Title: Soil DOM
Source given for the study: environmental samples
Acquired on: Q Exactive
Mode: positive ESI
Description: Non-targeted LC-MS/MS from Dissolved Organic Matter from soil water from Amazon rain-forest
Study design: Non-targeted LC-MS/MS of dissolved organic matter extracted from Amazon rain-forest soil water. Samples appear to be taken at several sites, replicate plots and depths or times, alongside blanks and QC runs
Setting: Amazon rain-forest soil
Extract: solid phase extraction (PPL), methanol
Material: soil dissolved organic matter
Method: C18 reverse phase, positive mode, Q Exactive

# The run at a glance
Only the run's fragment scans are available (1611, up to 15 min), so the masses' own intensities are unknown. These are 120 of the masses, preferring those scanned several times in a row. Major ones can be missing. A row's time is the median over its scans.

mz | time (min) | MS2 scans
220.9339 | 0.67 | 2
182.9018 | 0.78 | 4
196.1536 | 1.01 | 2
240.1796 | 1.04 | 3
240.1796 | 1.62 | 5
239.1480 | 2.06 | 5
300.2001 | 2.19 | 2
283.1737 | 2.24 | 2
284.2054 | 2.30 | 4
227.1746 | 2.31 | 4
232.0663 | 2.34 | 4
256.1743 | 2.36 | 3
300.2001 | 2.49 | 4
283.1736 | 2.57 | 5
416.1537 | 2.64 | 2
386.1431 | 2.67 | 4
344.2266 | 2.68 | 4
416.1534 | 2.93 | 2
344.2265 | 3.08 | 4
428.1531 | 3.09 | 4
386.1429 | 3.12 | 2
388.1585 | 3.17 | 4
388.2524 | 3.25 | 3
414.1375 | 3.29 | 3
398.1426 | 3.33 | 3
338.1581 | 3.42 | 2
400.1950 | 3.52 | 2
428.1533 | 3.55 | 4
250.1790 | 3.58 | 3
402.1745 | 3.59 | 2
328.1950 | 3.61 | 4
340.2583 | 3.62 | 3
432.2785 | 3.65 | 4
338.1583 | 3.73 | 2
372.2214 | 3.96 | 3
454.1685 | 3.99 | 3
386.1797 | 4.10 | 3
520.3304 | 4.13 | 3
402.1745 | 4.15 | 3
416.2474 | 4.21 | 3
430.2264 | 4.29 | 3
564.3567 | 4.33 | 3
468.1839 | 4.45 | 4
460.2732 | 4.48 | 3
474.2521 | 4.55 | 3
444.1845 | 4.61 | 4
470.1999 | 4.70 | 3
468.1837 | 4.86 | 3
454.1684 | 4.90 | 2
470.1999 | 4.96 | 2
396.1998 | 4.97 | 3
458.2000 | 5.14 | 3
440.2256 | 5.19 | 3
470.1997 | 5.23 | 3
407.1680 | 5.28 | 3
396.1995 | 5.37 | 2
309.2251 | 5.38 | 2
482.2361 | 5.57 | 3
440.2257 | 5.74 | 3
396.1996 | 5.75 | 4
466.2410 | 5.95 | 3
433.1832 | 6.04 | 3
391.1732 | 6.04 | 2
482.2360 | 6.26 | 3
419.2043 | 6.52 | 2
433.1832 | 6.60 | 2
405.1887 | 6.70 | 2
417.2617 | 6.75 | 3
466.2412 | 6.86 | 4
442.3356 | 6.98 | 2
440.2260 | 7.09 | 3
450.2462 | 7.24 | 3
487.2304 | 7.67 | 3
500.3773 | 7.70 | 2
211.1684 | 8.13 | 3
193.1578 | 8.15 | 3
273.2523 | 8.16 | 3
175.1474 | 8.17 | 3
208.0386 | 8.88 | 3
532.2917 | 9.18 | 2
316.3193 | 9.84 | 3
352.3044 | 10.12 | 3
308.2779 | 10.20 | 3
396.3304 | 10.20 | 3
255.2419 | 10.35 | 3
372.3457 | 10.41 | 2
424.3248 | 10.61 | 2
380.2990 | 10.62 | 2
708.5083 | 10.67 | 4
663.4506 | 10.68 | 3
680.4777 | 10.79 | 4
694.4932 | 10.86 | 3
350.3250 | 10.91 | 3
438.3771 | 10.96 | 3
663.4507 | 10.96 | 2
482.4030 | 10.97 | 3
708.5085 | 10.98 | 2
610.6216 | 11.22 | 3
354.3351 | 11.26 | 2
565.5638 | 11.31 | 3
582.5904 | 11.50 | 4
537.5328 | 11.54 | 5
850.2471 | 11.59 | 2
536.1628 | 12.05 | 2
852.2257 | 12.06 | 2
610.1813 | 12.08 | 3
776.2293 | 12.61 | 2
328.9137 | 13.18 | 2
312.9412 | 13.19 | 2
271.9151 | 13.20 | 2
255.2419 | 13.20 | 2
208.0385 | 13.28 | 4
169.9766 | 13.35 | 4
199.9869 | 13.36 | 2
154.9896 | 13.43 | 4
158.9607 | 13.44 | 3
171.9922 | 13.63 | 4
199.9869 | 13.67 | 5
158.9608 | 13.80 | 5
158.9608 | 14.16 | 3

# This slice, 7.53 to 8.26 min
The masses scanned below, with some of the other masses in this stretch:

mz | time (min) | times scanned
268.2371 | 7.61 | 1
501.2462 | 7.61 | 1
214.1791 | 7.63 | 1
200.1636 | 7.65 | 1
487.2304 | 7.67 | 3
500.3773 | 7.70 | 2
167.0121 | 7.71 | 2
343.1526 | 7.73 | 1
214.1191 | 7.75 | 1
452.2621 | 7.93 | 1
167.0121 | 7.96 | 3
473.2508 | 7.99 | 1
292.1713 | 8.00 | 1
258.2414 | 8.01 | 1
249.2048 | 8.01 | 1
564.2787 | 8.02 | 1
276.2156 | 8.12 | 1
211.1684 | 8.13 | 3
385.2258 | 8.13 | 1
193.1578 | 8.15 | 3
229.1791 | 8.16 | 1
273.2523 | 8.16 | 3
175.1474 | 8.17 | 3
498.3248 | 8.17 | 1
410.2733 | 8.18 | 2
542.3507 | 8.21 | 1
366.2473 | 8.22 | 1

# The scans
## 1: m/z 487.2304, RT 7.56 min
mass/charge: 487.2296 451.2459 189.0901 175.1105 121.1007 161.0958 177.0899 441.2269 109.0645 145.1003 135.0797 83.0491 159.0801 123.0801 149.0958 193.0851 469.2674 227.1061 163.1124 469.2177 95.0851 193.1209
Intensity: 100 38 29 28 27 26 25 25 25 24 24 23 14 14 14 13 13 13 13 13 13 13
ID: Tentative composition C27H35O8+.
Assigned peaks:
487.2296: C27H35O8+ precursor
441.2269: C26H33O6+
227.1061: C15H15O2+
193.1209: C12H17O2+
193.0851: C11H13O3+
189.0901: C12H13O2+
177.0899: C11H13O2+
175.1105: C12H15O+
161.0958: C11H13O+
159.0801: C11H11O+
149.0958: C10H13O+
145.1003: C11H13+
135.0797: C9H11O+
123.0801: C8H11O+
121.1007: C9H13+
109.0645: C7H9O+
95.0851: C7H11+
83.0491: C5H7O+

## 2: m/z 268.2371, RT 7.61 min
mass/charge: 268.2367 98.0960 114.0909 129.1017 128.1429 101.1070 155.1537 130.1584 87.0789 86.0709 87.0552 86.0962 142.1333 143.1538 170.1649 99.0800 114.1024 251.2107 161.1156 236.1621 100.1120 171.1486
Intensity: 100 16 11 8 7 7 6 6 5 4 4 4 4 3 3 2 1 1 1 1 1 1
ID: Level 4: C15H30N3O+.
Assigned peaks:
268.2367: C15H30N3O+ precursor
251.2107: C15H27N2O+
171.1486: C9H19N2O+
170.1649: C9H20N3+
155.1537: C9H19N2+
143.1538: C8H19N2+
142.1333: C7H16N3+
130.1584: C8H20N+
129.1017: C6H13N2O+
128.1429: C8H18N+
114.1024: C5H12N3+
114.0909: C6H12NO+
101.1070: C5H13N2+
100.1120: C6H14N+
99.0800: C6H11O+
98.0960: C6H12N+
87.0552: C3H7N2O+
86.0962: C5H12N+
86.0709: C3H8N3+

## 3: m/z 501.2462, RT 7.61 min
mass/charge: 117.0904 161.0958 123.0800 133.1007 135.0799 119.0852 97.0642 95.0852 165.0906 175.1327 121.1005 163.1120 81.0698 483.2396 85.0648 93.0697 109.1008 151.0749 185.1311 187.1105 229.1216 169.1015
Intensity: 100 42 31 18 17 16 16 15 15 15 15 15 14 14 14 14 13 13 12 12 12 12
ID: The ion is C28H37O8+. This scan alone may not settle the call.
Assigned peaks:
229.1216: C15H17O2+
187.1105: C13H15O+
185.1311: C14H17+
175.1327: C9H19O3+
165.0906: C10H13O2+
163.1120: C11H15O+
161.0958: C11H13O+
151.0749: C9H11O2+
135.0799: C9H11O+
133.1007: C10H13+
123.0800: C8H11O+
121.1005: C9H13+
119.0852: C9H11+
117.0904: C6H13O2+
109.1008: C8H13+
97.0642: C6H9O+
95.0852: C7H11+
93.0697: C7H9+
85.0648: C5H9O+
81.0698: C6H9+

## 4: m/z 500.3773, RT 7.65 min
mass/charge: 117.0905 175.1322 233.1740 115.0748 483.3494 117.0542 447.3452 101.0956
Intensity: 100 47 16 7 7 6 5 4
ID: Likely PPG (8), CC(O)COC(C)COC(C)COC(C)COC(C)COC(C)COC(C)COC(C)CO (C24H50O9, [M+NH4]+). Class: Organooxygen compounds.
Assigned peaks:
483.3494: C24H51O9+
233.1740: C12H25O4+
175.1322: C9H19O3+
117.0905: C6H13O2+
117.0542: C5H9O3+
115.0748: C6H11O2+
101.0956: C6H13O+
Chance of each structure for C24H50O9 [M+NH4]+:
0.75 PPG (8), CC(O)COC(C)COC(C)COC(C)COC(C)COC(C)COC(C)COC(C)CO
0.05 OCCCOCCCOCCCOCCCOCCCOCCCOCCCOCCCO
0.04 CC(O)COC(C)COC(C)COC(C)COCC(C)OCC(C)OCC(C)OCC(C)O
0.16 other

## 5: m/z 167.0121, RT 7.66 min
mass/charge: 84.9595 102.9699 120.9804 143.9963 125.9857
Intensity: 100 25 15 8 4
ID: Reads as inorganic or metal-containing ion.

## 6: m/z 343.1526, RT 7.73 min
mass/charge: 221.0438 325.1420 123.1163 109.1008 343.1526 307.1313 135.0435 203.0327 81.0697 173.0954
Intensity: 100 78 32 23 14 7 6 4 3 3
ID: The ion is C20H23O5+.
Assigned peaks:
343.1526: C20H23O5+ precursor
325.1420: C20H21O4+
307.1313: C20H19O3+
221.0438: C11H9O5+
203.0327: C11H7O4+
135.0435: C8H7O2+
123.1163: C9H15+
109.1008: C8H13+

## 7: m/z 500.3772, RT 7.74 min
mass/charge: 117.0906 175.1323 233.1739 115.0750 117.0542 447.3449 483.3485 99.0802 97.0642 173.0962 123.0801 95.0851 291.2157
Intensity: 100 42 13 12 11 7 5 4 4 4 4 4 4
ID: Likely PPG (8), CC(O)COC(C)COC(C)COC(C)COC(C)COC(C)COC(C)COC(C)CO (C24H50O9, [M+NH4]+). Class: Organooxygen compounds.
Assigned peaks:
233.1739: C12H25O4+
175.1323: C9H19O3+
117.0906: C6H13O2+
117.0542: C5H9O3+
115.0750: C6H11O2+
99.0802: C6H11O+
Chance of each structure for C24H50O9 [M+NH4]+:
0.74 PPG (8), CC(O)COC(C)COC(C)COC(C)COC(C)COC(C)COC(C)COC(C)CO
0.05 OCCCOCCCOCCCOCCCOCCCOCCCOCCCOCCCO
0.04 CC(O)COC(C)COC(C)COC(C)COCC(C)OCC(C)OCC(C)OCC(C)O
0.17 other

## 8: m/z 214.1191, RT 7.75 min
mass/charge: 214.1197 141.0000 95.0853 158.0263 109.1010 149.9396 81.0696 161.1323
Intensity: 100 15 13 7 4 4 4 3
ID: The ion is C12H17NNaO+. Another ion of the same compound would help confirm this.

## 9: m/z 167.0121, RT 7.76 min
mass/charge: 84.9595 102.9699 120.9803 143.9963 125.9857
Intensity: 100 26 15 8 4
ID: Reads as inorganic or metal-containing ion.

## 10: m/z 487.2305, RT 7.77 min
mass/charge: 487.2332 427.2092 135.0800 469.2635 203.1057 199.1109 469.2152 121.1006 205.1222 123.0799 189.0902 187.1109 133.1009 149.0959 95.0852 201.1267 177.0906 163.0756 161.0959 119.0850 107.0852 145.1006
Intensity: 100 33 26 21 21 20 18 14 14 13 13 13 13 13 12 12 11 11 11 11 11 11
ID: Tentative composition C27H35O8+.
Assigned peaks:
487.2332: C27H35O8+ precursor
427.2092: C25H31O6+
205.1222: C13H17O2+
203.1057: C13H15O2+
201.1267: C14H17O+
199.1109: C14H15O+
189.0902: C12H13O2+
187.1109: C13H15O+
177.0906: C11H13O2+
163.0756: C10H11O2+
161.0959: C11H13O+
149.0959: C10H13O+
145.1006: C11H13+
135.0800: C9H11O+
133.1009: C10H13+
123.0799: C8H11O+
121.1006: C9H13+
119.0850: C9H11+
107.0852: C8H11+
95.0852: C7H11+
Chance of each structure for C27H34O8 [M+H]+:
0.13 Chrodrimanin G, CC(=O)OC1c2c3c(cc(O)c2C(=O)OC1C)OC1(C)C(O)CC2C(C)(C)C(=O)CCC2(C)C1C3
0.04 COC(=O)CC1OC(C)(C)C2CC(=O)C3(C)C(CCC4(C)C(c5ccoc5)OC(=O)C5OC543)C12C
0.83 other

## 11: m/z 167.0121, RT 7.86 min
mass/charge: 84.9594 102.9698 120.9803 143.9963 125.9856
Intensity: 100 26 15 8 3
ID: Reads as inorganic or metal-containing ion.

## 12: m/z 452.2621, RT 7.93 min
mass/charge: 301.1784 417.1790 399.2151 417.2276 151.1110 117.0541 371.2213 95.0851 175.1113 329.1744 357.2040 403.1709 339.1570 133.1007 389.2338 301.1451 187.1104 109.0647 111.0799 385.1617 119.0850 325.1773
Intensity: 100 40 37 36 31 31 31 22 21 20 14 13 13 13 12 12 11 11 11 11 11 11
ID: Tentative composition C24H38NO7+.
Assigned peaks:
399.2151: C24H31O5+
371.2213: C23H31O4+
357.2040: C22H29O4+
339.1570: C21H23O4+
325.1773: C21H25O3+
301.1784: C19H25O3+
187.1104: C13H15O+
175.1113: C12H15O+
151.1110: C10H15O+
133.1007: C10H13+
119.0850: C9H11+
117.0541: C5H9O3+
111.0799: C7H11O+
109.0647: C7H9O+
95.0851: C7H11+

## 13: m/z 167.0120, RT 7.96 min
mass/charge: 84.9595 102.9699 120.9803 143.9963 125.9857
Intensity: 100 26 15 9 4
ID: Reads as inorganic or metal-containing ion.

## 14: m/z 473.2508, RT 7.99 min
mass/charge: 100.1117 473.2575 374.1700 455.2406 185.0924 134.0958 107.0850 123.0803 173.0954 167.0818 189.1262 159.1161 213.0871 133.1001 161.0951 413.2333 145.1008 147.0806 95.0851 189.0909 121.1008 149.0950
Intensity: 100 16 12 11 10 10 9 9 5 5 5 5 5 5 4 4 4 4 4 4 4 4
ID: The ion is C27H37O7+. This scan alone may not settle the call. Much of the strong signal is not assigned to this ion.

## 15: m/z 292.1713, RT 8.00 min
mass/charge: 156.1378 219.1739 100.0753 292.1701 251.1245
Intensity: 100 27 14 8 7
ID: Small ions: 156.1378 C9H18NO+, 100.0753 C5H10NO+. Ranked ion formulas (unconfirmed): C17H26NOS+ 0.40.

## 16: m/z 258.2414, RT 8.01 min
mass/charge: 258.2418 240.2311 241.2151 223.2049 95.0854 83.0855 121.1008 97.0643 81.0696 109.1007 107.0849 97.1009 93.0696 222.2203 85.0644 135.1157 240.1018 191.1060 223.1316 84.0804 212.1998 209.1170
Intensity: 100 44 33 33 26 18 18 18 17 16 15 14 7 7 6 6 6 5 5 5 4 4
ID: The ion is C15H32NO2+.
Assigned peaks:
258.2418: C15H32NO2+ precursor
241.2151: C15H29O2+
240.2311: C15H30NO+
223.2049: C15H27O+
222.2203: C15H28N+
212.1998: C13H26NO+
135.1157: C10H15+
121.1008: C9H13+
109.1007: C8H13+
107.0849: C8H11+
97.1009: C7H13+
97.0643: C6H9O+
95.0854: C7H11+
93.0696: C7H9+
85.0644: C5H9O+
83.0855: C6H11+
81.0696: C6H9+

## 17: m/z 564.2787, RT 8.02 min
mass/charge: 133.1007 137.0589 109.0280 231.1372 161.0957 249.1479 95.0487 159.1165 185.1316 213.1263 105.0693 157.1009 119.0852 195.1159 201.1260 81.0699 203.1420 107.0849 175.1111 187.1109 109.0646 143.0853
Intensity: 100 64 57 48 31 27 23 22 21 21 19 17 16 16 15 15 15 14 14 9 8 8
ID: Ranked ion formulas (unconfirmed): C29H42NO10+ 0.72. Assuming C29H42NO10+: peaks explained: 249.1479 C15H21O3+, 231.1372 C15H19O2+, 213.1263 C15H17O+, 203.1420 C14H19O+, 201.1260 C14H17O+, 195.1159 C15H15+, 187.1109 C13H15O+, 185.1316 C14H17+, 175.1111 C12H15O+, 161.0957 C11H13O+, 159.1165 C12H15+, 157.1009 C12H13+, 143.0853 C11H11+, 137.0589 C8H9O2+, 133.1007 C10H13+, 119.0852 C9H11+, 109.0646 C7H9O+, 109.0280 C6H5O2+, 107.0849 C8H11+, 105.0693 C8H9+, 95.0487 C6H7O+, 81.0699 C6H9+.

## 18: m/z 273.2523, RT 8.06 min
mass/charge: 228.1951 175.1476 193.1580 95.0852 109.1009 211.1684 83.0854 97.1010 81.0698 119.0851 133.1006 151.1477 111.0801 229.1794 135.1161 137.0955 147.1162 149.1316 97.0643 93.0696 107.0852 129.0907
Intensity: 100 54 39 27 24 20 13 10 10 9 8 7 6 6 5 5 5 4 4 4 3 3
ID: Tentative composition C15H33N2O2+. Another ion of the same compound would help confirm this.
Assigned peaks:
228.1951: C13H26NO2+
149.1316: C11H17+
147.1162: C11H15+
137.0955: C9H13O+
135.1161: C10H15+
133.1006: C10H13+
119.0851: C9H11+
111.0801: C7H11O+
109.1009: C8H13+
97.1010: C7H13+
95.0852: C7H11+
83.0854: C6H11+
81.0698: C6H9+

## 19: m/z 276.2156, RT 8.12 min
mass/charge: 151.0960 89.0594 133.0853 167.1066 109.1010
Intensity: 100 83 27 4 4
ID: Tentative composition C14H30NO4+.
Assigned peaks:
151.0960: C6H15O4+

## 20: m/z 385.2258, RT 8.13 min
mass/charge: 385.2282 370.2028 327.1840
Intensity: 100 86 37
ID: Ranked ion formulas (unconfirmed): C26H29N2O+ 0.89. If right, neutral C26H28N2O, [M+H]+.

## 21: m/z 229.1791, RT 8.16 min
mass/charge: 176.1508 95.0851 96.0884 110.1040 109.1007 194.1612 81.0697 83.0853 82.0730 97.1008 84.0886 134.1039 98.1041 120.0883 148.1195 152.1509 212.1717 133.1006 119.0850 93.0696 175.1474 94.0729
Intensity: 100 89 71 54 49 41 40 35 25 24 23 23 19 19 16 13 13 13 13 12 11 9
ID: Likely formula C13H24O3 ([M+H]+, ion C13H25O3+). Much of the strong signal is not assigned to this ion.

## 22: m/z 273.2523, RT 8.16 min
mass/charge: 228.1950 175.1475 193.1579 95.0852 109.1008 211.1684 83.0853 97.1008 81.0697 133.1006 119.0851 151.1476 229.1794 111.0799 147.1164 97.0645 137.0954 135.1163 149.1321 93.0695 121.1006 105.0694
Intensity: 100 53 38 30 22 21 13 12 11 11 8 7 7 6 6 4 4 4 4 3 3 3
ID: Tentative composition C15H33N2O2+. Another ion of the same compound would help confirm this.
Assigned peaks:
228.1950: C13H26NO2+
147.1164: C11H15+
137.0954: C9H13O+
135.1163: C10H15+
133.1006: C10H13+
119.0851: C9H11+
111.0799: C7H11O+
109.1008: C8H13+
97.1008: C7H13+
97.0645: C6H9O+
95.0852: C7H11+
83.0853: C6H11+
81.0697: C6H9+

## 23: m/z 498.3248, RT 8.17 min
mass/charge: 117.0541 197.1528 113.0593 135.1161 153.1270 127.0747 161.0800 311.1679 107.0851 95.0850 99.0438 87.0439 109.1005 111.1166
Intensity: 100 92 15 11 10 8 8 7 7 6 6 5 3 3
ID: Likely formula C23H44O10 ([M+NH4]+, ion C23H48NO10+). Class: Carboxylic acids and derivatives.
Assigned peaks:
311.1679: C13H27O8+
197.1528: C12H21O2+
161.0800: C7H13O4+
153.1270: C10H17O+
135.1161: C10H15+
127.0747: C7H11O2+
117.0541: C5H9O3+
113.0593: C6H9O2+
107.0851: C8H11+
99.0438: C5H7O2+
95.0850: C7H11+
87.0439: C4H7O2+

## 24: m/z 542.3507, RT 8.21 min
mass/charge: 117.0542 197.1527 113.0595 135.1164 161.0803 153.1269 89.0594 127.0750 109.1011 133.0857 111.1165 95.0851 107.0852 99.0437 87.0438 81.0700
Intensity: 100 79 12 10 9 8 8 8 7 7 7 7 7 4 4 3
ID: Likely formula C25H48O11 ([M+NH4]+, ion C25H52NO11+).
Assigned peaks:
197.1527: C12H21O2+
161.0803: C7H13O4+
153.1269: C10H17O+
135.1164: C10H15+
133.0857: C6H13O3+
127.0750: C7H11O2+
117.0542: C5H9O3+
113.0595: C6H9O2+
111.1165: C8H15+
109.1011: C8H13+
107.0852: C8H11+
95.0851: C7H11+
89.0594: C4H9O2+

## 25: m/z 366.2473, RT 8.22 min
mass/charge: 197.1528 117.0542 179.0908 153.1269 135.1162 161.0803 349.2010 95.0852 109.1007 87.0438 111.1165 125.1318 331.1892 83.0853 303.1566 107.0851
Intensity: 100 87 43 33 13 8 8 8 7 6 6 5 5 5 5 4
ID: Likely formula C17H32O7 ([M+NH4]+, ion C17H36NO7+).
Assigned peaks:
197.1528: C12H21O2+
179.0908: C7H15O5+
161.0803: C7H13O4+
153.1269: C10H17O+
135.1162: C10H15+
125.1318: C9H17+
117.0542: C5H9O3+
111.1165: C8H15+
109.1007: C8H13+
107.0851: C8H11+
95.0852: C7H11+
87.0438: C4H7O2+
83.0853: C6H11+

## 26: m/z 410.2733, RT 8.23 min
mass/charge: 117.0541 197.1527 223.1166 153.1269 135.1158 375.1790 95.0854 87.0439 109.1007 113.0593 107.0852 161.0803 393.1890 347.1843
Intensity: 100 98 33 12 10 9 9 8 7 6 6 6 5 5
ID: Tentative composition C19H40NO8+.
Assigned peaks:
223.1166: C9H19O6+
197.1527: C12H21O2+
161.0803: C7H13O4+
153.1269: C10H17O+
135.1158: C10H15+
117.0541: C5H9O3+
113.0593: C6H9O2+
109.1007: C8H13+
107.0852: C8H11+
95.0854: C7H11+
87.0439: C4H7O2+

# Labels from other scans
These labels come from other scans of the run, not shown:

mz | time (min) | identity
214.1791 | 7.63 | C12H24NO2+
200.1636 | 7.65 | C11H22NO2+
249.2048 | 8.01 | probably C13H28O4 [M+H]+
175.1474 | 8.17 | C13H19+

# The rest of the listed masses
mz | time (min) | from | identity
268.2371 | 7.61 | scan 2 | C15H30N3O+
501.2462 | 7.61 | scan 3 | probably C28H37O8+
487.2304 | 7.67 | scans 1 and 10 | tentatively C27H35O8+
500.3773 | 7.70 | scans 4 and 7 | likely PPG (8), C24H50O9 [M+NH4]+, usually a lab contaminant
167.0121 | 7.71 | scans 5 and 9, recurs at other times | probably an inorganic or metal-containing ion (perhaps background, or a peak's tail)
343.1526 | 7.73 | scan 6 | C20H23O5+
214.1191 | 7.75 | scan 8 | probably C12H17NNaO+
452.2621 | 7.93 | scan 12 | tentatively C24H38NO7+
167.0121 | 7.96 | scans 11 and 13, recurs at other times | probably an inorganic or metal-containing ion (perhaps background, or a peak's tail)
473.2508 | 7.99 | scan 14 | probably C27H37O7+ (the spectrum may be mixed)
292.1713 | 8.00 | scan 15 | unlabelled
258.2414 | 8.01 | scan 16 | C15H32NO2+
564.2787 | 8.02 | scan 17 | unlabelled
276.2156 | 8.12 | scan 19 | tentatively C14H30NO4+
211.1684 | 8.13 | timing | probably [M+H-H2O]+ of the molecule that gives 229.1791 (C13H24O3)
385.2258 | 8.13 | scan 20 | unlabelled
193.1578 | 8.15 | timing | probably [M+H-2H2O]+ of the molecule that gives 229.1791 (C13H24O3)
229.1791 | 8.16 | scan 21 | probably C13H24O3 [M+H]+ (the spectrum may be mixed)
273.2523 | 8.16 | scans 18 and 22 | tentatively C15H33N2O2+
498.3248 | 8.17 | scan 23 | probably C23H44O10 [M+NH4]+
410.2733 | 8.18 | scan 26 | tentatively C19H40NO8+
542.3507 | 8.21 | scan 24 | probably C25H48O11 [M+NH4]+
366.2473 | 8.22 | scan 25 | probably C17H32O7 [M+NH4]+

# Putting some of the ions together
- At 8.16 min, 3 masses probably come from one molecule, C13H24O3: 229.1791 [M+H]+, 211.1684 [M+H-H2O]+ and 193.1578 [M+H-2H2O]+.